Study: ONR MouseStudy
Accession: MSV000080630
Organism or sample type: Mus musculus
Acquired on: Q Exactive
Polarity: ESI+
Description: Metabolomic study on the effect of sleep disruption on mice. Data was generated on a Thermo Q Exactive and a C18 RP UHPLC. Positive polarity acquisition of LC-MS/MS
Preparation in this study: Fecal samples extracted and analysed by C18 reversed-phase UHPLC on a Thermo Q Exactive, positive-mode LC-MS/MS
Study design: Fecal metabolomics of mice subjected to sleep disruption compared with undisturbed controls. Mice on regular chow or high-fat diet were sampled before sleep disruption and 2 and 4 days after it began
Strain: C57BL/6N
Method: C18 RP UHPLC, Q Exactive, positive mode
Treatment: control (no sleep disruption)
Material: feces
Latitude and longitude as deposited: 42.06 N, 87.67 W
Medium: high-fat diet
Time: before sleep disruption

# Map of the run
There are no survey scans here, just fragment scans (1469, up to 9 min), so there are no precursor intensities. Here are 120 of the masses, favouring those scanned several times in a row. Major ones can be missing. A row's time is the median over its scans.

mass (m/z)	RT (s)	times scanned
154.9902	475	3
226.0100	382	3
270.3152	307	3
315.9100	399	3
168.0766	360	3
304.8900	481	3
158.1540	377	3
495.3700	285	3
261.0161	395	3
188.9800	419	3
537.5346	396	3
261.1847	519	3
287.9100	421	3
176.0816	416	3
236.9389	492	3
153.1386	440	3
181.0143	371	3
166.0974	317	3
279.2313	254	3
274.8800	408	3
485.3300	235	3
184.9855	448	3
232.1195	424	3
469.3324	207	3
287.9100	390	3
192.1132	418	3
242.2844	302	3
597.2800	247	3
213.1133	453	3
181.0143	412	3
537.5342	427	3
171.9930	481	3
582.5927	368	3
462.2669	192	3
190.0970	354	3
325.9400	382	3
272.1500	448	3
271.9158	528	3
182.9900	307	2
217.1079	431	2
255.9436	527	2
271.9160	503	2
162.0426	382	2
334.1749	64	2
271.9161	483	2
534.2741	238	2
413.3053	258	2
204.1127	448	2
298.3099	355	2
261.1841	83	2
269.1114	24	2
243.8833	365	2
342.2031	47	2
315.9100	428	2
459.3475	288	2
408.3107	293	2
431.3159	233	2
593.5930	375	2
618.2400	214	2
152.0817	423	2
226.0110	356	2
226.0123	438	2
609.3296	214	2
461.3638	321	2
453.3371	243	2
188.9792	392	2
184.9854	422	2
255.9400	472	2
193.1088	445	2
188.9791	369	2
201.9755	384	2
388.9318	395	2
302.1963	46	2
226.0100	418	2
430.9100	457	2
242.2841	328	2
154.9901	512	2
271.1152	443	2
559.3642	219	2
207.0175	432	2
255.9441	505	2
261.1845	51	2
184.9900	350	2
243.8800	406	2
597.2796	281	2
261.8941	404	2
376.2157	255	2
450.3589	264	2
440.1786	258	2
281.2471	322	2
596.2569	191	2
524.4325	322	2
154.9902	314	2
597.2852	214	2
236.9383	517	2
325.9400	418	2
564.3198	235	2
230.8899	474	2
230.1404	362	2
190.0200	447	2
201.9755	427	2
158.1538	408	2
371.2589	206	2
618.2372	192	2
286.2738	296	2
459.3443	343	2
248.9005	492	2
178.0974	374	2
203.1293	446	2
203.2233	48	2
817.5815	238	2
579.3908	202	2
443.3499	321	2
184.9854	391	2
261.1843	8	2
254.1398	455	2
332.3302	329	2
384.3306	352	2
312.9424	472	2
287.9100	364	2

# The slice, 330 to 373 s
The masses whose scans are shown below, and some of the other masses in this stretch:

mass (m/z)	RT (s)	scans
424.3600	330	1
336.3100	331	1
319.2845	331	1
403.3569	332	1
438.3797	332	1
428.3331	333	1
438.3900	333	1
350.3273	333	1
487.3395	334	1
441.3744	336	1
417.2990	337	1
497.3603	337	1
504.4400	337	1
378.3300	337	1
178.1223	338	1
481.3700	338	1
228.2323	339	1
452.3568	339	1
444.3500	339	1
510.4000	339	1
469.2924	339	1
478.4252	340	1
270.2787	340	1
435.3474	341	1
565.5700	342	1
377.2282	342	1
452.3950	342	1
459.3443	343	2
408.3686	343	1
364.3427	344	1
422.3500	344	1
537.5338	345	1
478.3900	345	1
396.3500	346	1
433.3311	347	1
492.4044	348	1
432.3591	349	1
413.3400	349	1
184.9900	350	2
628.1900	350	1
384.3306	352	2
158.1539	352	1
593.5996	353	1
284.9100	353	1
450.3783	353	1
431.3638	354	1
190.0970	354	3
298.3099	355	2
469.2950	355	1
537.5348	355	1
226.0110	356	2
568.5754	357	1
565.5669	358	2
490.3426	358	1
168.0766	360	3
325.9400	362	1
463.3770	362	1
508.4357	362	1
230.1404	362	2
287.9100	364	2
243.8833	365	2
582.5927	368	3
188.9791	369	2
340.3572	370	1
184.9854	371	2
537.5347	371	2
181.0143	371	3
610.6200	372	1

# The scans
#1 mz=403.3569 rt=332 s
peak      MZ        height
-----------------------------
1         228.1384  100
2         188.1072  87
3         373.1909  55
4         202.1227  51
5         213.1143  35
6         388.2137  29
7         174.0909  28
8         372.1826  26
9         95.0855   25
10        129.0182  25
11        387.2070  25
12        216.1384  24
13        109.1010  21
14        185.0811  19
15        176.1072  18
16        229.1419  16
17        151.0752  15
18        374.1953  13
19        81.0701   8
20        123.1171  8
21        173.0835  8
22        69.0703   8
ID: By mass alone: 123.1171 C9H15+, 109.1010 C8H13+, 95.0855 C7H11+, 81.0701 C6H9+, 69.0703 C5H9+. No formula scored well. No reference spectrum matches.

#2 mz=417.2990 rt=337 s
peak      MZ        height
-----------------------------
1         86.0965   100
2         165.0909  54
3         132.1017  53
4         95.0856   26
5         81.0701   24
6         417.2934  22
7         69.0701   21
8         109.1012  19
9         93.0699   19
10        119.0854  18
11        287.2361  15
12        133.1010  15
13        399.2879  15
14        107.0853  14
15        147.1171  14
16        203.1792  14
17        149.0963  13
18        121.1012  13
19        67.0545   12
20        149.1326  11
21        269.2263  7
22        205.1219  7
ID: Precursor loses H2O to 399.2879. By mass alone: 109.1012 C8H13+, 95.0856 C7H11+, 86.0965 C5H12N+, 81.0701 C6H9+, 69.0701 C5H9+. Possible markers: 86.0965 (leucine or isoleucine immonium). No formula scored well. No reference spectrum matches.

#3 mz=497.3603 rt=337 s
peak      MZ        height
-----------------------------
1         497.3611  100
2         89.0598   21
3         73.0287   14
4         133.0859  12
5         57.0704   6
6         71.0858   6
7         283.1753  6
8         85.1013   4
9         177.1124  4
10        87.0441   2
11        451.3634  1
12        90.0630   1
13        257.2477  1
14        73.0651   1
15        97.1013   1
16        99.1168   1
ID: Likely formula C30H50O4 ([M+Na]+, ion C30H50NaO4+). This ion alone may not settle the call. Estimated probability 0.70.

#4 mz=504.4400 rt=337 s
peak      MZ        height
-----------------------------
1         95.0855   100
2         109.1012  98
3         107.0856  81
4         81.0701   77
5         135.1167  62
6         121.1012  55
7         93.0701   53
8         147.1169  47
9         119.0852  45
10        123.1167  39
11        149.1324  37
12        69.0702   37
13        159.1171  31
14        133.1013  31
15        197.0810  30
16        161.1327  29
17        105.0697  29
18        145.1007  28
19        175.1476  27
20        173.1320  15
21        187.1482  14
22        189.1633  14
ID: Fragments: 109.1012 C8H13+, 95.0855 C7H11+. Likely formula C32H54O3 ([M+NH4]+, ion C32H58NO3+). Estimated probability 0.80.

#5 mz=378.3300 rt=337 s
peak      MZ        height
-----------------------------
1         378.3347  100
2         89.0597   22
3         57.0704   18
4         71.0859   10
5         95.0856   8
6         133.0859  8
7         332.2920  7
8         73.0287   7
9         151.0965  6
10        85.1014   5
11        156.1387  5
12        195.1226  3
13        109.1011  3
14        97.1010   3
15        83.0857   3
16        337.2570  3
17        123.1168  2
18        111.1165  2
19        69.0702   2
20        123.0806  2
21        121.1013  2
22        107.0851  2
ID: Ion formula probably C21H45O5+. What was isolated is the M+1 isotope of that ion. Estimated probability 0.54.

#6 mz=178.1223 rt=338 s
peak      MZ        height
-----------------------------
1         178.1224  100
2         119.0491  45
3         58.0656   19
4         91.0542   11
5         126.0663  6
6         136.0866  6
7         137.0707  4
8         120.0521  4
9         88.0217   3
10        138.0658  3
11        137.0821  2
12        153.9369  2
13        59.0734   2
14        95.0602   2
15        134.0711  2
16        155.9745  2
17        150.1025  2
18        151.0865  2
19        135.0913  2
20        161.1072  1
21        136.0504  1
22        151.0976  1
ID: Precursor loses C3H9N to 119.0491. Likely formula C11H15NO ([M+H]+, ion C11H16NO+). A better scan would help confirm this. Estimated probability 0.90.

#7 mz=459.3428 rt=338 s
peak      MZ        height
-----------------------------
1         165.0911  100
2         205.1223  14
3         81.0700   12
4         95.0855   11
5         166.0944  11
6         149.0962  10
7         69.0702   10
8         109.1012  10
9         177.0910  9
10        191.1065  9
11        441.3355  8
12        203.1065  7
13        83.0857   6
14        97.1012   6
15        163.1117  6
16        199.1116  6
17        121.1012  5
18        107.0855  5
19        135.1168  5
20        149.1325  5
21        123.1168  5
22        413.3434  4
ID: Peaks explained: 205.1223 C13H17O2+, 165.0911 C10H13O2+, 149.0962 C10H13O+, 95.0855 C7H11+, 81.0700 C6H9+, 69.0702 C5H9+. Likely formula C29H46O4 ([M+H]+, ion C29H47O4+). Estimated probability 0.82. Likely class: Prenol lipids.
Chance of each structure for C29H46O4 [M+H]+:
CC(=CCCC(C)CCCC(C)CCCC1(C)CCc2c(C)c(O)c(C)c(C)c2O1)C(=O)O (in silico), p=0.09
Cc1c(C)c2c(c(C=O)c1O)CCC(C)(C(=O)CCC(C)CCCC(C)CCCC(C)C)O2, p=0.07
Cc1c(C)c2c(c(C)c1OCCCCC(=O)O)CCC(C)(C=CCC(C)CCCC(C)C)O2, p=0.04
none of these, p=0.80

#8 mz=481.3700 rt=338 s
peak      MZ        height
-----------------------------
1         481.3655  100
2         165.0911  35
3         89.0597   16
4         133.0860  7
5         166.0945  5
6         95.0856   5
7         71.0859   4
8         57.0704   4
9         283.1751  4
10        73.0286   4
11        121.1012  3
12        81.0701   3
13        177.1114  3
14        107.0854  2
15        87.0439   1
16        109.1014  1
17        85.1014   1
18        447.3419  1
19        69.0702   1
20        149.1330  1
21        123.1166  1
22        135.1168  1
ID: By mass alone: 95.0856 C7H11+, 89.0597 C4H9O2+, 73.0286 C3H5O2+, 71.0859 C5H11+, 57.0704 C4H9+. Possible markers: 89.0597 (polyethylene glycol unit). Tentative formulas, best first: C25H53O8+ 0.09. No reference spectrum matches.

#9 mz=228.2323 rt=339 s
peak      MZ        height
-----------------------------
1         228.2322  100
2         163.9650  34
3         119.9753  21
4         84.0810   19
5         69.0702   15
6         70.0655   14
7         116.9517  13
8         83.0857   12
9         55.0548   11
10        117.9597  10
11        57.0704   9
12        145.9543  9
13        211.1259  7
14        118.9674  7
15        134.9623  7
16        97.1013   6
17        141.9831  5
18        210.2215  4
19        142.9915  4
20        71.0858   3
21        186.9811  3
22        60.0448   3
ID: Precursor loses H2O to 210.2215. Ion formula probably C14H30NO+. A better scan would help confirm this.

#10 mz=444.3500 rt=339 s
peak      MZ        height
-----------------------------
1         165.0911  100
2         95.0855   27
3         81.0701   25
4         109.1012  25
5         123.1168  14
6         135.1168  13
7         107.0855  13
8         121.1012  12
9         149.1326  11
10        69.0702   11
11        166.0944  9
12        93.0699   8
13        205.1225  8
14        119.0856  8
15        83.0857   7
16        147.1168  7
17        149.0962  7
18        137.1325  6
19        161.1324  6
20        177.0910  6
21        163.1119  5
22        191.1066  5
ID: By mass alone: 135.1168 C10H15+, 123.1168 C9H15+, 109.1012 C8H13+, 95.0855 C7H11+, 81.0701 C6H9+. Tentative formulas, best first: C25H50NO3S+ 0.55; C28H46NO3+ 0.21. If right, neutral C25H49NO3S, [M+H]+. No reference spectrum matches.

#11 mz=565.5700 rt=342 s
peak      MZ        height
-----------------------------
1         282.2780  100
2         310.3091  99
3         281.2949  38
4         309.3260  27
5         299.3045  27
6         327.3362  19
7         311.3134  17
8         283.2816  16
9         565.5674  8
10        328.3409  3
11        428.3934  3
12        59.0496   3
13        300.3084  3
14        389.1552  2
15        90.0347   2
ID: [M+H]+ of C36H72N2O2; probably N-[2-(hexadecanoylamino)ethyl]octadecanamide, CCCCCCCCCCCCCCCCCC(=O)NCCNC(=O)CCCCCCCCCCCCCCC or a near isomer. Estimated probability 0.73. Likely class: Fatty Acyls.

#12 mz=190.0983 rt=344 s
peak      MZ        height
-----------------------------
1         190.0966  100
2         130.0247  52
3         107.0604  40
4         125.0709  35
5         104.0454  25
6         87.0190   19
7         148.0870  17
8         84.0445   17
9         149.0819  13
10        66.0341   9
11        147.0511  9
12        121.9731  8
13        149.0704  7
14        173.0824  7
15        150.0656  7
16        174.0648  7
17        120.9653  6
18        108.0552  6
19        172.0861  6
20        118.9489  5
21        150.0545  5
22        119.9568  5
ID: Precursor loses C2H2O to 148.0870. Ion formula probably C10H12N3O+. A better scan would help confirm this.

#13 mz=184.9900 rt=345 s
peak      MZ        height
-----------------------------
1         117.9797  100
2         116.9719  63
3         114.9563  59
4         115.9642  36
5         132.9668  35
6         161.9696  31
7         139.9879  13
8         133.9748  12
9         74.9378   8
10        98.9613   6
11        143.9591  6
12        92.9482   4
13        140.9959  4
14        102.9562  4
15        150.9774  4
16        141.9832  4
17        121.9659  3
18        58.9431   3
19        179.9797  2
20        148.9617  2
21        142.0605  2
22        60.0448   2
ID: Likely inorganic or metal-containing ion. Estimated probability 0.80.

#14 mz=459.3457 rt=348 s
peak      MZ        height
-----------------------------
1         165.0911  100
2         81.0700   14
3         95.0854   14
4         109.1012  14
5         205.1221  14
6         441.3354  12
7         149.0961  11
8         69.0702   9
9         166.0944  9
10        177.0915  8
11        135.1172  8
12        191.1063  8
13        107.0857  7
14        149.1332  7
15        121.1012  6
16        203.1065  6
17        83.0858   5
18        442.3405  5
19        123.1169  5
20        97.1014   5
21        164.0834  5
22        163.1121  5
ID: Precursor loses H2O to 441.3354. Likely formula C29H46O4 ([M+H]+, ion C29H47O4+). Estimated probability 0.82. Likely class: Prenol lipids.
Chance of each structure for C29H46O4 [M+H]+:
CC(=CCCC(C)CCCC(C)CCCC1(C)CCc2c(C)c(O)c(C)c(C)c2O1)C(=O)O (in silico), p=0.09
Cc1c(C)c2c(c(C=O)c1O)CCC(C)(C(=O)CCC(C)CCCC(C)CCCC(C)C)O2, p=0.07
Cc1c(C)c2c(c(C)c1OCCCCC(=O)O)CCC(C)(C=CCC(C)CCCC(C)C)O2, p=0.04
none of these, p=0.80

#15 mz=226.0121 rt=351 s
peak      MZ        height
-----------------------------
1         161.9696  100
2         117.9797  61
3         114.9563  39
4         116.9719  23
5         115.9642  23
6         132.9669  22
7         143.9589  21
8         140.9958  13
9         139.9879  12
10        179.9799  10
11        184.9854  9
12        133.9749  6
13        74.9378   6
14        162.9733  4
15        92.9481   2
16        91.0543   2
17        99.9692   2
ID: Likely inorganic or metal-containing ion. Estimated probability 0.80.

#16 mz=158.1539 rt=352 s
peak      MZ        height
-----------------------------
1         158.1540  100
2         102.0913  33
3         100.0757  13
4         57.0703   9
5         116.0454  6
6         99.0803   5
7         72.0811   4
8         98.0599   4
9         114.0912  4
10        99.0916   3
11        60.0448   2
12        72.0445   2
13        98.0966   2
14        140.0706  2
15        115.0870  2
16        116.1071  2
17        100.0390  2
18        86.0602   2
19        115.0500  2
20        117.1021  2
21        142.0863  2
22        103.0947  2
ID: Precursor loses C4H8 to 102.0913, C3H9N to 99.0803. Likely formula C9H19NO ([M+H]+, ion C9H20NO+). Estimated probability 0.89.

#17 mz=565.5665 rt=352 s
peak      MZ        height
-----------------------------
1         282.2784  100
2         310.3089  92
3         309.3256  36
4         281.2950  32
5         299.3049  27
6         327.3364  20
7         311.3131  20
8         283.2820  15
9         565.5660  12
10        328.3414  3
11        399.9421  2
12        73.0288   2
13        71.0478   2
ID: [M+H]+ of C36H72N2O2; probably N-[2-(hexadecanoylamino)ethyl]octadecanamide, CCCCCCCCCCCCCCCCCC(=O)NCCNC(=O)CCCCCCCCCCCCCCC or a near isomer. Estimated probability 0.73. Likely class: Fatty Acyls.

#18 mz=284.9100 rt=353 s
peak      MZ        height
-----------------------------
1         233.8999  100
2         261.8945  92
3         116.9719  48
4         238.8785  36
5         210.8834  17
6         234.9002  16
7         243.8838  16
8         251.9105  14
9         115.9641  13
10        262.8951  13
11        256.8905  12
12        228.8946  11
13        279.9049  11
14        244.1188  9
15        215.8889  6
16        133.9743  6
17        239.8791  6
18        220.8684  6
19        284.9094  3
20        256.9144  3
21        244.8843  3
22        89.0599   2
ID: Likely inorganic or metal-containing ion. Estimated probability 0.80.

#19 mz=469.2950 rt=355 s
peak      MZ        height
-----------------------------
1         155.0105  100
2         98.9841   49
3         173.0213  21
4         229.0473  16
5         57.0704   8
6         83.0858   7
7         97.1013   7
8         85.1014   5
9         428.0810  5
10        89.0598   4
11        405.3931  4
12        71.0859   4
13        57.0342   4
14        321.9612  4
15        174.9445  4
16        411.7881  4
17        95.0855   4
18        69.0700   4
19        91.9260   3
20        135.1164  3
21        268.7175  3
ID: A weak lead: LPG O-16:1, C22H45O8P, [M+H]+. Estimated probability 0.67.

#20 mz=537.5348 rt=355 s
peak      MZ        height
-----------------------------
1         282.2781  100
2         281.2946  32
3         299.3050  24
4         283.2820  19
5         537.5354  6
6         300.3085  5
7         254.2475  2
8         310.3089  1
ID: Assigned ions: 299.3050 C18H39N2O+, 282.2781 C18H36NO+, 281.2946 C18H37N2+. [M+H]+ of C34H68N2O2; a weak lead is N-[2-(hexadecanoylamino)ethyl]hexadecanamide, CCCCCCCCCCCCCCCC(=O)NCCNC(=O)CCCCCCCCCCCCCCC or something close to it. Estimated probability 0.68. Likely class: Fatty Acyls.

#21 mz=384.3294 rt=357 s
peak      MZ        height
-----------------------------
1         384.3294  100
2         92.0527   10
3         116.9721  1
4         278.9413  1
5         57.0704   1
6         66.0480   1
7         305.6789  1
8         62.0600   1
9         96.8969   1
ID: By mass alone: 62.0600 C2H8NO+, 57.0704 C4H9+. Tentative formulas, best first: C23H46NOS+ 0.10. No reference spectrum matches.

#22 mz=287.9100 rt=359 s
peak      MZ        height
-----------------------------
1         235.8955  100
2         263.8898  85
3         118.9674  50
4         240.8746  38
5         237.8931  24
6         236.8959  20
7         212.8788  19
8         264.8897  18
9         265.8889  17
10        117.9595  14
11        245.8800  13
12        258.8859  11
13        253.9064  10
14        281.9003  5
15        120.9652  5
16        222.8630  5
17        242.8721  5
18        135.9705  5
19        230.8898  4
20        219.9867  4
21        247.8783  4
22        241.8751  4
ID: Likely inorganic or metal-containing ion. Estimated probability 0.80.

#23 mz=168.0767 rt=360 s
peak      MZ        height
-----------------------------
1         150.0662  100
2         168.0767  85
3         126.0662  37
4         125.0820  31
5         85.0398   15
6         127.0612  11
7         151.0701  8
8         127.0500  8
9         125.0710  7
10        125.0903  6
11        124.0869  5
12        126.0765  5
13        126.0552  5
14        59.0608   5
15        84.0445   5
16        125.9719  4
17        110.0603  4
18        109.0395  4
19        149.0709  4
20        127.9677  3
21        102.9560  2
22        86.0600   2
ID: Precursor loses H2O to 150.0662, C2H2O to 126.0662. Likely formula C7H9N3O2 ([M+H]+, ion C7H10N3O2+). Estimated probability 0.86.

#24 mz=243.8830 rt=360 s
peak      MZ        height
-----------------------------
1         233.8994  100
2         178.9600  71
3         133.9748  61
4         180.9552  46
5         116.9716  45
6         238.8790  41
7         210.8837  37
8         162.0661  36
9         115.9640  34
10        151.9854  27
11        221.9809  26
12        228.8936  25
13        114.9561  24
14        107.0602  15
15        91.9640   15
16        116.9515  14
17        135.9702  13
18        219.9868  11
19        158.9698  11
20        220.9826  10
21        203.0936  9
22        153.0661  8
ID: Likely inorganic or metal-containing ion. Estimated probability 0.80.

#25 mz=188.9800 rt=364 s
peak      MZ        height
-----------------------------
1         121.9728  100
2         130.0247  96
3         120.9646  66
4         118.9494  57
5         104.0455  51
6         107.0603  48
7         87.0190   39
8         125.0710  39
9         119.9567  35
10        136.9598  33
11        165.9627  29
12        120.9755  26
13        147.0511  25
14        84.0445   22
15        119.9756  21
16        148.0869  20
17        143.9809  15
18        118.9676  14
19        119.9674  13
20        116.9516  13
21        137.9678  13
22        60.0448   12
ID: Likely inorganic or metal-containing ion. Estimated probability 0.80.

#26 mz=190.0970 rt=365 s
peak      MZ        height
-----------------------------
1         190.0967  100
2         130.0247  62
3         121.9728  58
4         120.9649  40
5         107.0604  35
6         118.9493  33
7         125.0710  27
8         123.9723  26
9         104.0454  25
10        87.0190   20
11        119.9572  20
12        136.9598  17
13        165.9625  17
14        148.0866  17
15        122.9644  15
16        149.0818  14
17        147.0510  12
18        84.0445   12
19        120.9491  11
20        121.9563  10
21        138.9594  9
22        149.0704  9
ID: Precursor loses C2H2O to 148.0866. Ion formula C10H12N3O+; adduct and structure open. This ion alone may not settle the call. Much of the strong signal is not assigned to this ion.

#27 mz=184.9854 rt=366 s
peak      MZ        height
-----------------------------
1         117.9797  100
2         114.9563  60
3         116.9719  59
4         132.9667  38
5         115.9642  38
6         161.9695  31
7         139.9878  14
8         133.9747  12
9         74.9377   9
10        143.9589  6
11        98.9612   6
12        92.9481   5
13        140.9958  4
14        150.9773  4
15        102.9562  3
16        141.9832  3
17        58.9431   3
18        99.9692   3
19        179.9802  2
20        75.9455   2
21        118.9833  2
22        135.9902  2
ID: Likely inorganic or metal-containing ion. Estimated probability 0.80.

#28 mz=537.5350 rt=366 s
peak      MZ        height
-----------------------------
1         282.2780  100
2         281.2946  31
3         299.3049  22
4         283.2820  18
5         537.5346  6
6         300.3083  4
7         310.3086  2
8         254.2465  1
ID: Peaks explained: 299.3049 C18H39N2O+, 282.2780 C18H36NO+, 281.2946 C18H37N2+. [M+H]+ of C34H68N2O2; a weak lead is N-[2-(hexadecanoylamino)ethyl]hexadecanamide, CCCCCCCCCCCCCCCC(=O)NCCNC(=O)CCCCCCCCCCCCCCC or something close to it. Estimated probability 0.68. Likely class: Fatty Acyls.

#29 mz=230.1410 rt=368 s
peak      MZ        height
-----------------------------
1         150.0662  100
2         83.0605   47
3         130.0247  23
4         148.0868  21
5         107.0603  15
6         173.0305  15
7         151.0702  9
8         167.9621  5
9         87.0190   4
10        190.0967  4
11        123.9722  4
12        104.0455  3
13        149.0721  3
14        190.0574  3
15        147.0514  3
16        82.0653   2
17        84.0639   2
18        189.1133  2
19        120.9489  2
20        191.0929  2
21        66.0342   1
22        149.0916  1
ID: By mass alone: 107.0603 C6H7N2+, 83.0605 C4H7N2+. No formula scored well. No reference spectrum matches.

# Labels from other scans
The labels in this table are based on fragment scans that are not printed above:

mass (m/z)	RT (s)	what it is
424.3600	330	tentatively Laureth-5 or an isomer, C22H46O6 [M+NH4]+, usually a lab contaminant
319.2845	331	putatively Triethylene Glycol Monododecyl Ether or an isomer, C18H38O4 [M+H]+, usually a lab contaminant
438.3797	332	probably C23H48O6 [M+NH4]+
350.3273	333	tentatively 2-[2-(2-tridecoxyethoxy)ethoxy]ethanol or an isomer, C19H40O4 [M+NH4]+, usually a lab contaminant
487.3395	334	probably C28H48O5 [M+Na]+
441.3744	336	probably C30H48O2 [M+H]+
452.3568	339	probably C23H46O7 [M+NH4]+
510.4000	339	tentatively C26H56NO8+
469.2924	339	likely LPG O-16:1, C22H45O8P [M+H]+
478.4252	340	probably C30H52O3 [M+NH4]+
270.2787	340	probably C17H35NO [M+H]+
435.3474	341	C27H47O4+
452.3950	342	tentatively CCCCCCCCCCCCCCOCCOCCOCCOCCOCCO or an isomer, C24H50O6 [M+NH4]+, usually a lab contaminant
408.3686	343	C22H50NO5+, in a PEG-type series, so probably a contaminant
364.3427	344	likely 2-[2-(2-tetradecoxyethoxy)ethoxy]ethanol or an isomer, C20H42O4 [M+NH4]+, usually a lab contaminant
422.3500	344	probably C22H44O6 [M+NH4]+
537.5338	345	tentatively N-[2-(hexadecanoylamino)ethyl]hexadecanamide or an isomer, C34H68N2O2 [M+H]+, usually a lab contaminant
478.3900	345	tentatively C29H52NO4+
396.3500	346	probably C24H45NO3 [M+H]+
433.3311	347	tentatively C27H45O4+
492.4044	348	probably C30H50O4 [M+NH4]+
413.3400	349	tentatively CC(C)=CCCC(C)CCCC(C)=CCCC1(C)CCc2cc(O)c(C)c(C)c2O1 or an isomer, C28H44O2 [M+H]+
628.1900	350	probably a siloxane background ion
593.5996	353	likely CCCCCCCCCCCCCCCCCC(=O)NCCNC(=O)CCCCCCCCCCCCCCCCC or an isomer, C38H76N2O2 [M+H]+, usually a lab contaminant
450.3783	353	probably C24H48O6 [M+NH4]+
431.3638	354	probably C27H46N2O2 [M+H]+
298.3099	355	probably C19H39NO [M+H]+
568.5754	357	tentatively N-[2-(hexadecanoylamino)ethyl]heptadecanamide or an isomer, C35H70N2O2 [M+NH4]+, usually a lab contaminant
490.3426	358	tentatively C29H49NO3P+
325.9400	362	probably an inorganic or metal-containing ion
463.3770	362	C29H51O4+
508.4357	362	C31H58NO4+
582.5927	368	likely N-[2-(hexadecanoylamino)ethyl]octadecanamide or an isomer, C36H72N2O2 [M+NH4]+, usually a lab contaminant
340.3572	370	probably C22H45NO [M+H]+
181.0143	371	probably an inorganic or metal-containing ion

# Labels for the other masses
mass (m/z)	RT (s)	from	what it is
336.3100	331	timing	probably [M+NH4]+ of the molecule that gives 319.2845 (putatively Triethylene Glycol Monododecyl Ether or an isomer), usually a lab contaminant
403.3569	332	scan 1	unknown
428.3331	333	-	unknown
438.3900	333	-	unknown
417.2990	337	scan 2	unknown
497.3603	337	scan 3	probably C30H50O4 [M+Na]+
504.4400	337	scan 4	probably C32H54O3 [M+NH4]+
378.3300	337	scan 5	perhaps an isotope peak of C21H45O5+
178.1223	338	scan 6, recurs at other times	probably C11H15NO [M+H]+ (perhaps background, or a peak's tail)
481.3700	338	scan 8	unknown
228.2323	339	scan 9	tentatively C14H30NO+
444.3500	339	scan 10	unknown
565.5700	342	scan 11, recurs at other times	likely N-[2-(hexadecanoylamino)ethyl]octadecanamide or an isomer, C36H72N2O2 [M+H]+, usually a lab contaminant (perhaps background, or a peak's tail)
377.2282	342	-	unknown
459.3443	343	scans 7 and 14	probably C29H46O4 [M+H]+
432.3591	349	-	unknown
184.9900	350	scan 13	probably an inorganic or metal-containing ion
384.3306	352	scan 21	unknown
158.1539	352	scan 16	probably C9H19NO [M+H]+
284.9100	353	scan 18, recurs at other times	probably an inorganic or metal-containing ion (perhaps background, or a peak's tail)
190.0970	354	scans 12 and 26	tentatively C10H12N3O+
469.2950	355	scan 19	tentatively LPG O-16:1, C22H45O8P [M+H]+
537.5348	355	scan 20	tentatively N-[2-(hexadecanoylamino)ethyl]hexadecanamide or an isomer, C34H68N2O2 [M+H]+, usually a lab contaminant
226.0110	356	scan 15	probably an inorganic or metal-containing ion
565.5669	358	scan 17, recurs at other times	likely N-[2-(hexadecanoylamino)ethyl]octadecanamide or an isomer, C36H72N2O2 [M+H]+, usually a lab contaminant (perhaps background, or a peak's tail)
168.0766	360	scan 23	probably C7H9N3O2 [M+H]+
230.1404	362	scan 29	unknown
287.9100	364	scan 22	probably an inorganic or metal-containing ion
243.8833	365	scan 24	probably an inorganic or metal-containing ion
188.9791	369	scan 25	probably an inorganic or metal-containing ion
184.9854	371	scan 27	probably an inorganic or metal-containing ion
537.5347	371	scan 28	tentatively N-[2-(hexadecanoylamino)ethyl]hexadecanamide or an isomer, C34H68N2O2 [M+H]+, usually a lab contaminant
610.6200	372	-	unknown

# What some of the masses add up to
- At 331 s, 2 masses probably come from one molecule, putatively Triethylene Glycol Monododecyl Ether or an isomer (C18H38O4), usually a lab contaminant: 319.2845 [M+H]+ and 336.3100 [M+NH4]+.